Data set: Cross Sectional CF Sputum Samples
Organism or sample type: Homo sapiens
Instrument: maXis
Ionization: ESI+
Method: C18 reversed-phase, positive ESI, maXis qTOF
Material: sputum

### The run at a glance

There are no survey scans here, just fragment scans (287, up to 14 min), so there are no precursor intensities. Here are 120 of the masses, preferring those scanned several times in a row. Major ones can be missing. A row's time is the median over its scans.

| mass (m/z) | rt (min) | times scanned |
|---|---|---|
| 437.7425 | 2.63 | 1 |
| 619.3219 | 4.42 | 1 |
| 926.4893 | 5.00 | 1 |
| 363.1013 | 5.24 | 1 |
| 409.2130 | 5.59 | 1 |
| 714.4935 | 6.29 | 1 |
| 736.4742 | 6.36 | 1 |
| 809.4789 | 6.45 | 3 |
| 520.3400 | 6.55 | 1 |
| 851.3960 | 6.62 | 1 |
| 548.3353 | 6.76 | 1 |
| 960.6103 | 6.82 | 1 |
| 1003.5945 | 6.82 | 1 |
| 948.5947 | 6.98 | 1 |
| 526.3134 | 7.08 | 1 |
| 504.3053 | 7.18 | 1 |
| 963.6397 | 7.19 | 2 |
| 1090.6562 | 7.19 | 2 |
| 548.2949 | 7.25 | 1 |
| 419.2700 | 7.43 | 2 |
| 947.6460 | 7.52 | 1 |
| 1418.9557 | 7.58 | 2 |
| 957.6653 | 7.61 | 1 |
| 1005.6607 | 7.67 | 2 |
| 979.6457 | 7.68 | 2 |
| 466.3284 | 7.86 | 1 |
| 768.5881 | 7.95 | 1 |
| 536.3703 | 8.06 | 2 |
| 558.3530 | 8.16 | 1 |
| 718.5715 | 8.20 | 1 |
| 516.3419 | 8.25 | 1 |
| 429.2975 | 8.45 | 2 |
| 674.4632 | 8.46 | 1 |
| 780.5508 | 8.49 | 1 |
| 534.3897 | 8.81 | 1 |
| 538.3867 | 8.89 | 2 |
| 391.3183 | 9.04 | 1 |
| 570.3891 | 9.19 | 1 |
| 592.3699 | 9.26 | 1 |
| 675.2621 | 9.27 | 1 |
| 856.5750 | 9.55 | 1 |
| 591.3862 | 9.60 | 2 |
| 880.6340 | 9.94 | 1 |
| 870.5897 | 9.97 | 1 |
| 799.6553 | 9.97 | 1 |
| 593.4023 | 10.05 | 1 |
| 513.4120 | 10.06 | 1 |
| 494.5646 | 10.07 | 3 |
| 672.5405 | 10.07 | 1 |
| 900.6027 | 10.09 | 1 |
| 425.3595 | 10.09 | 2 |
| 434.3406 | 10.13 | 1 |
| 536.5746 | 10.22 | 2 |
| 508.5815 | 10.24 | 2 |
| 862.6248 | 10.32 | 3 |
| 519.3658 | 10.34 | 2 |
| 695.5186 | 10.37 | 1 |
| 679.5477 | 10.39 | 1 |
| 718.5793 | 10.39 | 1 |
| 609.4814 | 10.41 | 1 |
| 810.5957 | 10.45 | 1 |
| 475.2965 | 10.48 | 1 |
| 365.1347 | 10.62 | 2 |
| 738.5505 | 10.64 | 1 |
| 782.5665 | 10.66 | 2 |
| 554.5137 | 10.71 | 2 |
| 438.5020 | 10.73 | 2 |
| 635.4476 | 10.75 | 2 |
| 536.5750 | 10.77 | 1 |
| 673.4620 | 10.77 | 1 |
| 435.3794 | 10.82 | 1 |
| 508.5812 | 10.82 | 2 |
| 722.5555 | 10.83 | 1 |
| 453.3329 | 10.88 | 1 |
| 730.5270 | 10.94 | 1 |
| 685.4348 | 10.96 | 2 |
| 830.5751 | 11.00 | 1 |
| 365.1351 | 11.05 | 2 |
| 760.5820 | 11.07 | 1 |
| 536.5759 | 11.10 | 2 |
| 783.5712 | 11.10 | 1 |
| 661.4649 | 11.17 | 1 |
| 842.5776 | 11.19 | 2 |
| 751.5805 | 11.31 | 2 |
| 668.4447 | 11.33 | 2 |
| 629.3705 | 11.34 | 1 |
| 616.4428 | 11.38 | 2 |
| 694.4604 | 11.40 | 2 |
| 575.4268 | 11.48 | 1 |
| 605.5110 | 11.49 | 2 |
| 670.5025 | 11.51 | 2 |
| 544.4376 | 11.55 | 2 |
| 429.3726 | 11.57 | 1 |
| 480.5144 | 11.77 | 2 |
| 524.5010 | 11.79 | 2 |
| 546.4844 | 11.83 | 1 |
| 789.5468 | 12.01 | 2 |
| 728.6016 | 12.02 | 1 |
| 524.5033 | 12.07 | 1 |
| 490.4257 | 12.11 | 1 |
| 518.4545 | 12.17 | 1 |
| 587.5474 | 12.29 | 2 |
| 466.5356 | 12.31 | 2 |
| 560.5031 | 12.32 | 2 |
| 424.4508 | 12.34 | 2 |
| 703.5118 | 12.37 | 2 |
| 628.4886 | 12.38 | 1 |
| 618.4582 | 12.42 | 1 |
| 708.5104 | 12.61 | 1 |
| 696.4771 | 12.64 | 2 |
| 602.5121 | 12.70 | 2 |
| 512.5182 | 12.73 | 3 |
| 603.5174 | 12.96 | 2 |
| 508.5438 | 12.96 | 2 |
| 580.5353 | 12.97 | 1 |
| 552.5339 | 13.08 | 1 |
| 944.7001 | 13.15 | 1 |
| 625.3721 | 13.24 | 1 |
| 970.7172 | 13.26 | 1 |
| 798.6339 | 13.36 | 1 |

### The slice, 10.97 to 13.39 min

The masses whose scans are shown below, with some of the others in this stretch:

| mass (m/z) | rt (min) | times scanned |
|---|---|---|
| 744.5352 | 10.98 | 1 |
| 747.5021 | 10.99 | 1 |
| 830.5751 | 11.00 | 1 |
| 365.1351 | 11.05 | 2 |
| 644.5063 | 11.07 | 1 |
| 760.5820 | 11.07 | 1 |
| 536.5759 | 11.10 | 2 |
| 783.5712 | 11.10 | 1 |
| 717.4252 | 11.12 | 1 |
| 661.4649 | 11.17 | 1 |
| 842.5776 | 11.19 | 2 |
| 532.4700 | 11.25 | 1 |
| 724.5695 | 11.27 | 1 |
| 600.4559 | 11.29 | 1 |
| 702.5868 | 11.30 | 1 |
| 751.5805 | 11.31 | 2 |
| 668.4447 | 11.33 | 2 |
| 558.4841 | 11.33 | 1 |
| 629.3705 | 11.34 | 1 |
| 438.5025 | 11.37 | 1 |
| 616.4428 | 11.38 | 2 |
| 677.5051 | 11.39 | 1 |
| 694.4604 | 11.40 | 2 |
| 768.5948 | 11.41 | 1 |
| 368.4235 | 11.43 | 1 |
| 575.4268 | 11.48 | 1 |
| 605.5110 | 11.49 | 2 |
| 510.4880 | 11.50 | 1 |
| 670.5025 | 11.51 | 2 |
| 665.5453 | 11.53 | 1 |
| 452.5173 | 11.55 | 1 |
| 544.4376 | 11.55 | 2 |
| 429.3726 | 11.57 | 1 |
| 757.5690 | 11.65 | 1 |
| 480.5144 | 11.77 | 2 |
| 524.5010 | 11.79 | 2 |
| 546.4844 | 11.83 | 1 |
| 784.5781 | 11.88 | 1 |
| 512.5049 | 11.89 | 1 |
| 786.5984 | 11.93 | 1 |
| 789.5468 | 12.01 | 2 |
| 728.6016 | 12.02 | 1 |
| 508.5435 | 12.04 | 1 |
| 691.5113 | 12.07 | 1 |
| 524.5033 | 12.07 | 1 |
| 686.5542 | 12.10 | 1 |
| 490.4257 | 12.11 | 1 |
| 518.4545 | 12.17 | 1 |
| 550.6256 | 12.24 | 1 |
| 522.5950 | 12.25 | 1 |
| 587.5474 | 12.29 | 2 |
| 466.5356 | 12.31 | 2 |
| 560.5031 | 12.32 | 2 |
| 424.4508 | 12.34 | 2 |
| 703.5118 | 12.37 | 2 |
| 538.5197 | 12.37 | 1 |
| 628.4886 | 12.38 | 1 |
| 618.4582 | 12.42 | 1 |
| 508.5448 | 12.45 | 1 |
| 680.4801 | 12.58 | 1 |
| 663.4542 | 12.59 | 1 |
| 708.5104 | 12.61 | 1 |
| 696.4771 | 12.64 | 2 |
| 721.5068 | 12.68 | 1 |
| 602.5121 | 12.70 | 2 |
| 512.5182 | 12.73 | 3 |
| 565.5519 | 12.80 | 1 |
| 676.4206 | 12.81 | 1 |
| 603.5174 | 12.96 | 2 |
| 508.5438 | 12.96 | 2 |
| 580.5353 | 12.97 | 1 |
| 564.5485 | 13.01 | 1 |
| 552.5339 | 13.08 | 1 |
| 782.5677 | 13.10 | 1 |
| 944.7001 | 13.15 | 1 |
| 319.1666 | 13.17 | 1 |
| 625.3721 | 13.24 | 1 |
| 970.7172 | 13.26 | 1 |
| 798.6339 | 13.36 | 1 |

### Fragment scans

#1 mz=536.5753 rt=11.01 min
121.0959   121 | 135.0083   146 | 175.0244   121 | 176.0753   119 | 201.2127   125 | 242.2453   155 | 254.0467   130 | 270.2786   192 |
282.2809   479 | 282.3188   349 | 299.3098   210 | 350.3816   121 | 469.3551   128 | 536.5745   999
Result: Best ion formula, uncertain: C36H74NO+. Some main peaks are unassigned, so the spectrum may be mixed.

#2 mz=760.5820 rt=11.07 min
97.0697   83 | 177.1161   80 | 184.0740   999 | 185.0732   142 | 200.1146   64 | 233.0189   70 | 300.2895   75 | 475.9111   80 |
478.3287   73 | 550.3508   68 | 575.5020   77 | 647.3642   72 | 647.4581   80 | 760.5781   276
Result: Lipid: PC 34:1 (C42H82NO8P, [M+H]+).
Peak assignments: 184.0740 = C5H15NO4P+; 300.2895 = C18H38NO2+; 478.3287 = C24H49NO6P+; 550.3508 = C27H53NO8P+; 575.5020 = C37H67O4+; 760.5781 = precursor

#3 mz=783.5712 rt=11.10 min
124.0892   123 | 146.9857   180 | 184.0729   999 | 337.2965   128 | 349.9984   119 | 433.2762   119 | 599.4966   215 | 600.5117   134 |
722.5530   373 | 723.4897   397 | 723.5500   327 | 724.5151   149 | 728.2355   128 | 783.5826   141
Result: Precursor loses C2H4O2 to 723.5500. No formula scored well. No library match.

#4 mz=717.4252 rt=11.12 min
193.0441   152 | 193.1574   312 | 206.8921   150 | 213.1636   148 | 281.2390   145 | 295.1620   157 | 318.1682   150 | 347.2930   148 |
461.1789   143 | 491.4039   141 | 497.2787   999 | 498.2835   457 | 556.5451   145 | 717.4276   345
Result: No formula scored well. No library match.

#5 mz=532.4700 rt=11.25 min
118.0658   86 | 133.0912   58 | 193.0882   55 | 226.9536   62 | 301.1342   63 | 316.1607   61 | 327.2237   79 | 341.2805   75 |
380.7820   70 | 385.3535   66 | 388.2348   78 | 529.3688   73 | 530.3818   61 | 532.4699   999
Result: Best ion formula, uncertain: C32H63NNaO3+. This ion alone may not settle the call.

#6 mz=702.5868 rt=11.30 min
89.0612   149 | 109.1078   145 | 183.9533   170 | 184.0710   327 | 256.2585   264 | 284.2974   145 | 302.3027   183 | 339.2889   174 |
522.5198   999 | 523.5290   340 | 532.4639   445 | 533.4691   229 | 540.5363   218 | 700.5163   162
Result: Precursor loses C6H10O5 to 540.5363. No formula scored well. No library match.

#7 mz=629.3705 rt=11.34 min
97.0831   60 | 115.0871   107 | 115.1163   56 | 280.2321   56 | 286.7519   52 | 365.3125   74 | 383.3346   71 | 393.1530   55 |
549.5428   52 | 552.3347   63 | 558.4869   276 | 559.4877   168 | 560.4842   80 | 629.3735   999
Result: By mass alone: 115.0871 C5H11N2O+. No formula scored well. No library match.

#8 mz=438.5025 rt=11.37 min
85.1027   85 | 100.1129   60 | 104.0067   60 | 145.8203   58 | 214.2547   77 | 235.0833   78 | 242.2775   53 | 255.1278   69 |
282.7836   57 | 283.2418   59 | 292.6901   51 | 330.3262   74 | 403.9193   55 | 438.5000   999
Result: Best ion formula, uncertain: C30H64N+.

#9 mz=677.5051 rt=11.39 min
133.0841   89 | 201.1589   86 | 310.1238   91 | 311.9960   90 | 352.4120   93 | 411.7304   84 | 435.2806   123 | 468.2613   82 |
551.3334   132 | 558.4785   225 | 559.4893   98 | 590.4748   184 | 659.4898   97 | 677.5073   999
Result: Best ion formula, uncertain: C37H70N2NaO7+. The call may need more than this one scan. (p = 0.56).
Peak assignments: 201.1589 = C10H21N2O2+; 435.2806 = C22H40N2NaO5+; 558.4785 = C35H62N2O3+•; 559.4893 = C33H67O6+ (C4H3N2NaO lost); 677.5073 = precursor
Candidates for C37H70N2O7 [M+Na]+, with the chance of each: CC(C)CCCCCCCCCCCC(=O)OC(CCCCCCCCCCCC(C)C)CC(=O)NCC(=O)NC(CO)C(=O)O: 0.26; NAGlySer 15:0/17:0, CCCCCCCCCCCCCCC(=O)OC(CCCCCCCC)CCCCCCCC(=O)NCC(=O)NC(CO)C(=O)O: 0.04; CCCC(C)CCCCCCCCCC(CC(=O)NCC(=O)NC(CO)C(=O)O)OC(=O)CCCCCCCCCCCC(C)C: 0.03; not listed: 0.67

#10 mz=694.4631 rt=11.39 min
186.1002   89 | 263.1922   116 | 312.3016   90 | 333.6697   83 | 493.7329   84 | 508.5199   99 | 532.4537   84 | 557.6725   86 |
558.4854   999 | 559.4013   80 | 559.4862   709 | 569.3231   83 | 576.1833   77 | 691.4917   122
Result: Formula candidates: C35H69NO10P+ 0.14. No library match.

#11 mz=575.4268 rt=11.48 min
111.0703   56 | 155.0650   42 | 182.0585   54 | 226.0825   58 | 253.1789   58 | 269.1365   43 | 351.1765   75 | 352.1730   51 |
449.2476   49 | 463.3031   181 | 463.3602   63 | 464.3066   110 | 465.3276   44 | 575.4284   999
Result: Best ion formula, uncertain: C33H60NaO6+. This scan alone may not settle the call.

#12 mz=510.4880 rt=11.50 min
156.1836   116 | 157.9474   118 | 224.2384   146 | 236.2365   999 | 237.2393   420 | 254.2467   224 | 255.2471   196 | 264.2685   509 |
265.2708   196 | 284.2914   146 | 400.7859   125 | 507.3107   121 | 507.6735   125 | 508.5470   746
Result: ceramide; Cer 32:1;O2; C32H63NO3; [M+H]+.
Peak assignments: 224.2384 = C15H30N+; 236.2365 = C16H30N+; 254.2467 = C16H32NO+; 264.2685 = C18H34N+

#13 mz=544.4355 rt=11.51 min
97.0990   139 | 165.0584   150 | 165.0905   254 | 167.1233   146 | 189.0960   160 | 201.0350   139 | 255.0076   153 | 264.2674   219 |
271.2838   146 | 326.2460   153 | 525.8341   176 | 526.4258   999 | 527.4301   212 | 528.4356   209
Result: Best ion formula, uncertain: C34H58NO4+. Some main peaks are unassigned, so the spectrum may be mixed.

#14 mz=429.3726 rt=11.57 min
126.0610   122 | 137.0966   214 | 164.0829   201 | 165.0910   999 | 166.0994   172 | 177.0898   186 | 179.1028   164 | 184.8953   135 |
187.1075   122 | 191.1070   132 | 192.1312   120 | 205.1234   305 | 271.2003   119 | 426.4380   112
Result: The ion is C29H49O2+. (p = 0.97).
Peak assignments: 137.0966 = C9H13O+; 164.0829 = C10H12O2+•; 165.0910 = C10H13O2+; 166.0994 = C10H14O2+•; 177.0898 = C11H13O2+; 191.1070 = C12H15O2+; 205.1234 = C13H17O2+

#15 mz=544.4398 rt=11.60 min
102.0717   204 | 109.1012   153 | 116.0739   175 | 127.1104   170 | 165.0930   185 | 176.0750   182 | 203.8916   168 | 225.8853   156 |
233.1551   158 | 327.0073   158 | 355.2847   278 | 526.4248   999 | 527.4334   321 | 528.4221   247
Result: Best ion formula, uncertain: C34H58NO4+. This scan alone may not settle the call. Some main peaks are unassigned, so the spectrum may be mixed.

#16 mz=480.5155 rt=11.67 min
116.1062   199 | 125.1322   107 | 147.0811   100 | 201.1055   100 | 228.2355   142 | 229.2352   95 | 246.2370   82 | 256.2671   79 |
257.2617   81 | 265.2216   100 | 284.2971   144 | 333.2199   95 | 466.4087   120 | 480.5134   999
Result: Best ion formula, uncertain: C32H66NO+. This scan alone may not settle the call.

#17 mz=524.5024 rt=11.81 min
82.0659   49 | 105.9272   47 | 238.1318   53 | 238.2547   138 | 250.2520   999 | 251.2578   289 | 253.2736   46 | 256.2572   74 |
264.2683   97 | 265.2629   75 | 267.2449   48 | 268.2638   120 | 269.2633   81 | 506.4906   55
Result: Ion C33H66NO3+, likely [M+H]+ of C33H65NO3; structure open. This scan alone may not settle the call. (p = 0.86).
Peak assignments: 82.0659 = C5H8N+; 250.2520 = C17H32N+; 264.2683 = C18H34N+; 268.2638 = C17H34NO+; 506.4906 = C33H64NO2+ (H2O lost)

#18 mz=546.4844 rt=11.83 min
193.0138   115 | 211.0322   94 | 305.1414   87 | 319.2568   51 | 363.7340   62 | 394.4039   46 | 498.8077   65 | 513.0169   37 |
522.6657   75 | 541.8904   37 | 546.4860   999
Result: Comes out with scan 17, and the two masses fit one molecule, C33H65NO3, as [M+H]+ there and [M+Na]+ here. That would make the ion C33H65NNaO3+.

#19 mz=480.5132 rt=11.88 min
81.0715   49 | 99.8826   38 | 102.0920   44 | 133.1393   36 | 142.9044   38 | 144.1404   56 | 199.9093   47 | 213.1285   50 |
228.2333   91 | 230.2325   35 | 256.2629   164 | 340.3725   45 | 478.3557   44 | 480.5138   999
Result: Best ion formula, uncertain: C32H66NO+.

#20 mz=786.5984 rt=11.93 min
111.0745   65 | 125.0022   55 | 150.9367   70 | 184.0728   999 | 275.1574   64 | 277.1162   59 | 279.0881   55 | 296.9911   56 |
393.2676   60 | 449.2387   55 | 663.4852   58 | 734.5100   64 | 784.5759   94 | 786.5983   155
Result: The ion is C44H85NO8P+. (p = 0.98).
Peak assignments: 184.0728 = C5H15NO4P+; 786.5983 = precursor

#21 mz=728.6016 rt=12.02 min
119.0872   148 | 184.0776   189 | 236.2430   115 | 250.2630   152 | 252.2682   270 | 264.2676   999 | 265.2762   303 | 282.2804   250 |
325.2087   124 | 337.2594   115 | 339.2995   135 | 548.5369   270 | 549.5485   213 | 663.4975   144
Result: Lipid: HexCer 18:1;O2/18:0 (C42H81NO8, [M+H]+).
Peak assignments: 252.2682 = C17H34N+; 264.2676 = C18H34N+; 282.2804 = C18H36NO+; 337.2594 = C17H37O6+; 548.5369 = C36H70NO2+ (C6H12O6 lost)

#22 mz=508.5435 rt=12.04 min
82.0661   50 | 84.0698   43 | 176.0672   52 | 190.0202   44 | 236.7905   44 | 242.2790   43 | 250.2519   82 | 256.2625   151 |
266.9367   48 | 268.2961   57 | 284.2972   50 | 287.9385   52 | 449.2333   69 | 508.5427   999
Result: Best ion formula, uncertain: C34H70NO+. This scan alone may not settle the call.

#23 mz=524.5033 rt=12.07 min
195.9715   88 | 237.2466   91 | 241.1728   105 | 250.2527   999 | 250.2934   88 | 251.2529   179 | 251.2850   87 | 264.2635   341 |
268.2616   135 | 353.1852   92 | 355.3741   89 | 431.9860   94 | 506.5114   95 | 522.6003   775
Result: A weak lead: Cer 33:1;O2, C33H65NO3, [M+H]+.

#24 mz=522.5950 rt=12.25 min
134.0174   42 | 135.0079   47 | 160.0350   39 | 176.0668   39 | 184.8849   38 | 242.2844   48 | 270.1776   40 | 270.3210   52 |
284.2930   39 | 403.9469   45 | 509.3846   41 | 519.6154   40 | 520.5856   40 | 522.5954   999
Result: Best ion formula, uncertain: C36H76N+.

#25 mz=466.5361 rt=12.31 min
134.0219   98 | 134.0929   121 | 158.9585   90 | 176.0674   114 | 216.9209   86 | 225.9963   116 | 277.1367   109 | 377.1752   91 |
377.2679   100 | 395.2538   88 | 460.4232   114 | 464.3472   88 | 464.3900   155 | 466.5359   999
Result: Best ion formula, uncertain: C32H68N+. This scan alone may not settle the call.

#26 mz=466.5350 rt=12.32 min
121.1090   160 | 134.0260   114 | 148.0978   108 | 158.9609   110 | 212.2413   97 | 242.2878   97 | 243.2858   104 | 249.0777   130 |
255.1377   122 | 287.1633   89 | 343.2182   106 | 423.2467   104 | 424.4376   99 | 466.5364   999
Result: Best ion formula, uncertain: C32H68N+.

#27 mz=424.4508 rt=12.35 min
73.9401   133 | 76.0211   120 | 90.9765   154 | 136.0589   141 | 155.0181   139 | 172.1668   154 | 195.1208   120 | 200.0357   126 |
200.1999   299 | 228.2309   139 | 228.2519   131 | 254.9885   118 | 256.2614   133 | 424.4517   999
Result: Best ion formula, uncertain: C28H58NO+. Some main peaks are unassigned, so the spectrum may be mixed.

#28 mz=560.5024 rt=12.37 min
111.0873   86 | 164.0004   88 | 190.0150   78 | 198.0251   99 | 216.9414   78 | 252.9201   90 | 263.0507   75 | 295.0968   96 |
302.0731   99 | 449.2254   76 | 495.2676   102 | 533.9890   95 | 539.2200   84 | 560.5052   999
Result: The ion is C34H67NNaO3+. This ion alone may not settle the call.

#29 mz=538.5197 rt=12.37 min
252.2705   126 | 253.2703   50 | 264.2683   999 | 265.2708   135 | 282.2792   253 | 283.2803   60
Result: Level 3: Cer 18:1;O2/16:0 | C34H67NO3 | [M+H]+. Double-bond positions are not determined.
Peak assignments: 264.2683 = C18H34N+; 282.2792 = C18H36NO+

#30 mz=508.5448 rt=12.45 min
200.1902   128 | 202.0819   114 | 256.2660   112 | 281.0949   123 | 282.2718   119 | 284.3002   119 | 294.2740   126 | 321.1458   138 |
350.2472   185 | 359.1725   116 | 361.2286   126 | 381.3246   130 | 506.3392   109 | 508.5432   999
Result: Best ion formula, uncertain: C34H70NO+. This scan alone may not settle the call. Some main peaks are unassigned, so the spectrum may be mixed.

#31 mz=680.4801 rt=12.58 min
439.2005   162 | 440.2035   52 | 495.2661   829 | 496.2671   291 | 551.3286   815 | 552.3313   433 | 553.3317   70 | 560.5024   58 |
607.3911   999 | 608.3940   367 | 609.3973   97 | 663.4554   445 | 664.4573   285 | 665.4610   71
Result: [M+NH4]+ of C42H63O4P, probably Tris(2,4-di-tert-butylphenyl)phosphate, CC(C)(C)c1ccc(OP(=O)(Oc2ccc(C(C)(C)C)cc2C(C)(C)C)Oc2ccc(C(C)(C)C)cc2C(C)(C)C)c(C(C)(C)C)c1. (p = 0.74).
Peak assignments: 439.2005 = C26H32O4P+; 495.2661 = C30H40O4P+ (C12H27N lost); 551.3286 = C34H48O4P+ (C8H19N lost); 607.3911 = C38H56O4P+ (C4H11N lost); 663.4554 = C42H64O4P+ (NH3 lost); 664.4573 = C42H65O4P+•
Candidates for C42H63O4P [M+NH4]+, with the chance of each: Tris(2,4-di-tert-butylphenyl)phosphate, CC(C)(C)c1ccc(OP(=O)(Oc2ccc(C(C)(C)C)cc2C(C)(C)C)Oc2ccc(C(C)(C)C)cc2C(C)(C)C)c(C(C)(C)C)c1: 0.74; not listed: 0.26

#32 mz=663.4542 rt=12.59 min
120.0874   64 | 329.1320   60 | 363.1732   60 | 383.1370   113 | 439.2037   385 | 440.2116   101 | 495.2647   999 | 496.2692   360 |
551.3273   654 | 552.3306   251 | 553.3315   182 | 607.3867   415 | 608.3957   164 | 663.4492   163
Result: Appears at about the same time as scan 31, and the two masses fit one molecule, C42H63O4P, as [M+NH4]+ there and [M+H]+ here. [M+H]+ of C42H63O4P. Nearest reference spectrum Tris(2,4-di-tert-butylphenyl)phosphate, CC(C)(C)c1ccc(OP(=O)(Oc2ccc(C(C)(C)C)cc2C(C)(C)C)Oc2ccc(C(C)(C)C)cc2C(C)(C)C)c(C(C)(C)C)c1; the fit is partial, so an isomer is as likely.
Peak assignments: 439.2037 = C26H32O4P+; 440.2116 = C26H33O4P+•; 495.2647 = C30H40O4P+ (C12H24 lost); 551.3273 = C34H48O4P+ (C8H16 lost); 607.3867 = C38H56O4P+ (C4H8 lost); 608.3957 = C38H57O4P+•; 663.4492 = precursor

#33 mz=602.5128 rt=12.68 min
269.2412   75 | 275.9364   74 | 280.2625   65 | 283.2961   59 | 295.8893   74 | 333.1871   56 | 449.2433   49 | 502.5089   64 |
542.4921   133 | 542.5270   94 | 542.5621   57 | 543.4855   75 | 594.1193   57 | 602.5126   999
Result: Best ion formula, uncertain: C38H68NO4+.

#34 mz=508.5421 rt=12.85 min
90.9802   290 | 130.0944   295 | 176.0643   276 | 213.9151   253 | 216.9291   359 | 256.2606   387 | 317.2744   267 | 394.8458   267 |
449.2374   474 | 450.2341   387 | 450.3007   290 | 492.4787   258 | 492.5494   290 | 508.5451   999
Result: Best ion formula, uncertain: C34H70NO+. This scan alone may not settle the call. Some main peaks are unassigned, so the spectrum may be mixed.

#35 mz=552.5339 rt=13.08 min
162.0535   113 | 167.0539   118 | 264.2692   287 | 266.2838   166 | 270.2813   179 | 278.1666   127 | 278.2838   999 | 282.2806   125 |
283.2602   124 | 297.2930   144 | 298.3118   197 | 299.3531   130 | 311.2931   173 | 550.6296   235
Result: A weak lead: Cer 35:1;O2, C35H69NO3, [M+H]+.

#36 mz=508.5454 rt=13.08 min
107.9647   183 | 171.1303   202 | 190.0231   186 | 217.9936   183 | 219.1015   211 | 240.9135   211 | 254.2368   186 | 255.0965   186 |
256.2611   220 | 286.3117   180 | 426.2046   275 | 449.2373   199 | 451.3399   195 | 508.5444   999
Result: Best ion formula, uncertain: C34H70NO+. This scan alone may not settle the call. Some main peaks are unassigned, so the spectrum may be mixed.

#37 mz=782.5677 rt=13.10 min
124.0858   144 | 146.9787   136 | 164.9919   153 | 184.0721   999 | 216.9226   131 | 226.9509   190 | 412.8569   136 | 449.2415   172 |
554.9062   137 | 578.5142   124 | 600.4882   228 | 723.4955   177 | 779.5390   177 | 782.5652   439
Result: Ion C44H81NO8P+, likely [M+H]+ of C44H80NO8P; structure open.

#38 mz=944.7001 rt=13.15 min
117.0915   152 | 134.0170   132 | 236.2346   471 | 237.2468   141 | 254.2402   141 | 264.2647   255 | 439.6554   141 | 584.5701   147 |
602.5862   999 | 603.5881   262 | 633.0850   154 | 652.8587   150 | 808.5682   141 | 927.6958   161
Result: Probably Hex2Cer 40:2;O2, C52H97NO13, as [M+H]+. Some main peaks are unassigned, so the spectrum may be mixed.

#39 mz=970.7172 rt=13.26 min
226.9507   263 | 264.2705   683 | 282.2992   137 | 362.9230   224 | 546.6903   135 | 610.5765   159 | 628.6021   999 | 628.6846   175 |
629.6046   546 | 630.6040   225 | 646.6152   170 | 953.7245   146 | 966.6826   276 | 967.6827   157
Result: Probably Hex2Cer 42:3;O2, C54H99NO13, as [M+H]+.

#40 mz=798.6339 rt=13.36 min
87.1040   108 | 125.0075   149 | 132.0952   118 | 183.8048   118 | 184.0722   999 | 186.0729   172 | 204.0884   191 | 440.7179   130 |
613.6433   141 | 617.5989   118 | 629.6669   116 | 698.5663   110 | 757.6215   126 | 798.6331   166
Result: ether phosphatidylcholine; PC O-38:3; C46H88NO7P; [M+H]+.
Peak assignments: 184.0722 = C5H15NO4P+; 698.5663 = C44H77NO3P+; 798.6331 = precursor

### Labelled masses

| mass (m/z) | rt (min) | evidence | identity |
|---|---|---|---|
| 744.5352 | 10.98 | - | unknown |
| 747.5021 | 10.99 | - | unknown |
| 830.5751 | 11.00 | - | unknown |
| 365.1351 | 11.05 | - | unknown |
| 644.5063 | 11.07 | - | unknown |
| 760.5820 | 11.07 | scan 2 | PC 34:1, C42H82NO8P [M+H]+ |
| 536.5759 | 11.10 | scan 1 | tentatively C36H74NO+ (the spectrum may be mixed) |
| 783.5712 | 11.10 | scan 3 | unknown |
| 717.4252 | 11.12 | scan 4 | unknown |
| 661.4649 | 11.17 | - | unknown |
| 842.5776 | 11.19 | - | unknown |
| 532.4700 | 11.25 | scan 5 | tentatively C32H63NNaO3+ |
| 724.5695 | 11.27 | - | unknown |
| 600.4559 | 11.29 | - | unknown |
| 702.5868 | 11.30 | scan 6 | unknown |
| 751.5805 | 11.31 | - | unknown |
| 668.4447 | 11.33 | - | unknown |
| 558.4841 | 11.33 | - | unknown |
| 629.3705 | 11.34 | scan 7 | unknown |
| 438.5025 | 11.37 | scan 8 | tentatively C30H64N+ |
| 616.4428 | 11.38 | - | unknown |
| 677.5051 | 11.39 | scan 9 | tentatively C37H70N2NaO7+ |
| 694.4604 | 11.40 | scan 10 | unknown |
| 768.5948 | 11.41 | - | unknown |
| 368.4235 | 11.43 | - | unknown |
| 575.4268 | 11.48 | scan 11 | tentatively C33H60NaO6+ |
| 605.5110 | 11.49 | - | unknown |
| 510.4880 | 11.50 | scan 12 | Cer 32:1;O2, C32H63NO3 [M+H]+ |
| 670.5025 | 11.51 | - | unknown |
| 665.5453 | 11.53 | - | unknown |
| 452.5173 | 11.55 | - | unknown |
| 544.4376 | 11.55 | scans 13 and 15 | tentatively C34H58NO4+ (the spectrum may be mixed) |
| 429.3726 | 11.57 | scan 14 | C29H49O2+ |
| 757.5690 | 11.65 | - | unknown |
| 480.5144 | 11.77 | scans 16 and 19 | tentatively C32H66NO+ |
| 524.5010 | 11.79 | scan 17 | probably C33H65NO3 [M+H]+ |
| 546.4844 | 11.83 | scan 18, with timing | probably [M+Na]+ of the molecule that gives 524.5010 (C33H65NO3) |
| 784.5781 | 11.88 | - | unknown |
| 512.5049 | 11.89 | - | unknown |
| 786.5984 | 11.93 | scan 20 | C44H85NO8P+ |
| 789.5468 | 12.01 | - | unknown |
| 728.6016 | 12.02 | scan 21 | HexCer 18:1;O2/18:0, C42H81NO8 [M+H]+ |
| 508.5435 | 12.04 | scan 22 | tentatively C34H70NO+ |
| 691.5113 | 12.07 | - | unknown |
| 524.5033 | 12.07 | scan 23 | tentatively Cer 33:1;O2, C33H65NO3 [M+H]+ |
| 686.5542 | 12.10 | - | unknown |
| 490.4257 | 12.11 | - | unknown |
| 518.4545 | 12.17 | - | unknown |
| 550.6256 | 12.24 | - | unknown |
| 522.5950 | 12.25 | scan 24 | tentatively C36H76N+ |
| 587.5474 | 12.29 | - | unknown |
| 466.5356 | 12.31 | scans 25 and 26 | tentatively C32H68N+ |
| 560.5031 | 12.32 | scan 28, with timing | probably [M+Na]+ of the molecule that gives 538.5197 (Cer 18:1;O2/16:0) |
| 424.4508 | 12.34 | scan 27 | tentatively C28H58NO+ (the spectrum may be mixed) |
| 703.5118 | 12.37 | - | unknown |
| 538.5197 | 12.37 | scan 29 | Cer 18:1;O2/16:0, C34H67NO3 [M+H]+ |
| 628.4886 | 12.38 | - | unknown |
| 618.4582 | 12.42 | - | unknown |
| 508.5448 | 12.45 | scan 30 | tentatively C34H70NO+ (the spectrum may be mixed) |
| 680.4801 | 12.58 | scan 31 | likely Tris(2,4-di-tert-butylphenyl)phosphate, C42H63O4P [M+NH4]+, usually a lab contaminant |
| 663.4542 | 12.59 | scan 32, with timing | probably [M+H]+ of the molecule that gives 680.4801 (likely Tris(2,4-di-tert-butylphenyl)phosphate), usually a lab contaminant |
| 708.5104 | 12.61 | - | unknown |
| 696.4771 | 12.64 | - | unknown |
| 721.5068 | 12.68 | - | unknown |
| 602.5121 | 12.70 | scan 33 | tentatively C38H68NO4+ |
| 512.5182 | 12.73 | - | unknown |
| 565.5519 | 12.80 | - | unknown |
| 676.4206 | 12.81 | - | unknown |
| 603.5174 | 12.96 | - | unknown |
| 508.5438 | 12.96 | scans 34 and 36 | tentatively C34H70NO+ (the spectrum may be mixed) |
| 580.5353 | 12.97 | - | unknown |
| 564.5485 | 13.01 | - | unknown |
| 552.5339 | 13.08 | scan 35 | tentatively Cer 35:1;O2, C35H69NO3 [M+H]+ |
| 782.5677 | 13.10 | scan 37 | probably C44H80NO8P [M+H]+ |
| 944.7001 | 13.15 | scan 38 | likely Hex2Cer 40:2;O2, C52H97NO13 [M+H]+ (the spectrum may be mixed) |
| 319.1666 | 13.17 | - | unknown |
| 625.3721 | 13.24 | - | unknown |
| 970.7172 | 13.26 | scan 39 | likely Hex2Cer 42:3;O2, C54H99NO13 [M+H]+ |
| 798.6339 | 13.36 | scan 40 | PC O-38:3, C46H88NO7P [M+H]+ |

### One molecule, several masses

- At 11.79 min, 2 masses probably come from one molecule, C33H65NO3: 524.5010 [M+H]+ and 546.4844 [M+Na]+.
- At 12.37 min, 2 masses probably come from one molecule, Cer 18:1;O2/16:0 (C34H67NO3): 538.5197 [M+H]+ and 560.5031 [M+Na]+.
- At 12.58 min, 2 masses probably come from one molecule, likely Tris(2,4-di-tert-butylphenyl)phosphate (C42H63O4P), usually a lab contaminant: 680.4801 [M+NH4]+ and 663.4542 [M+H]+.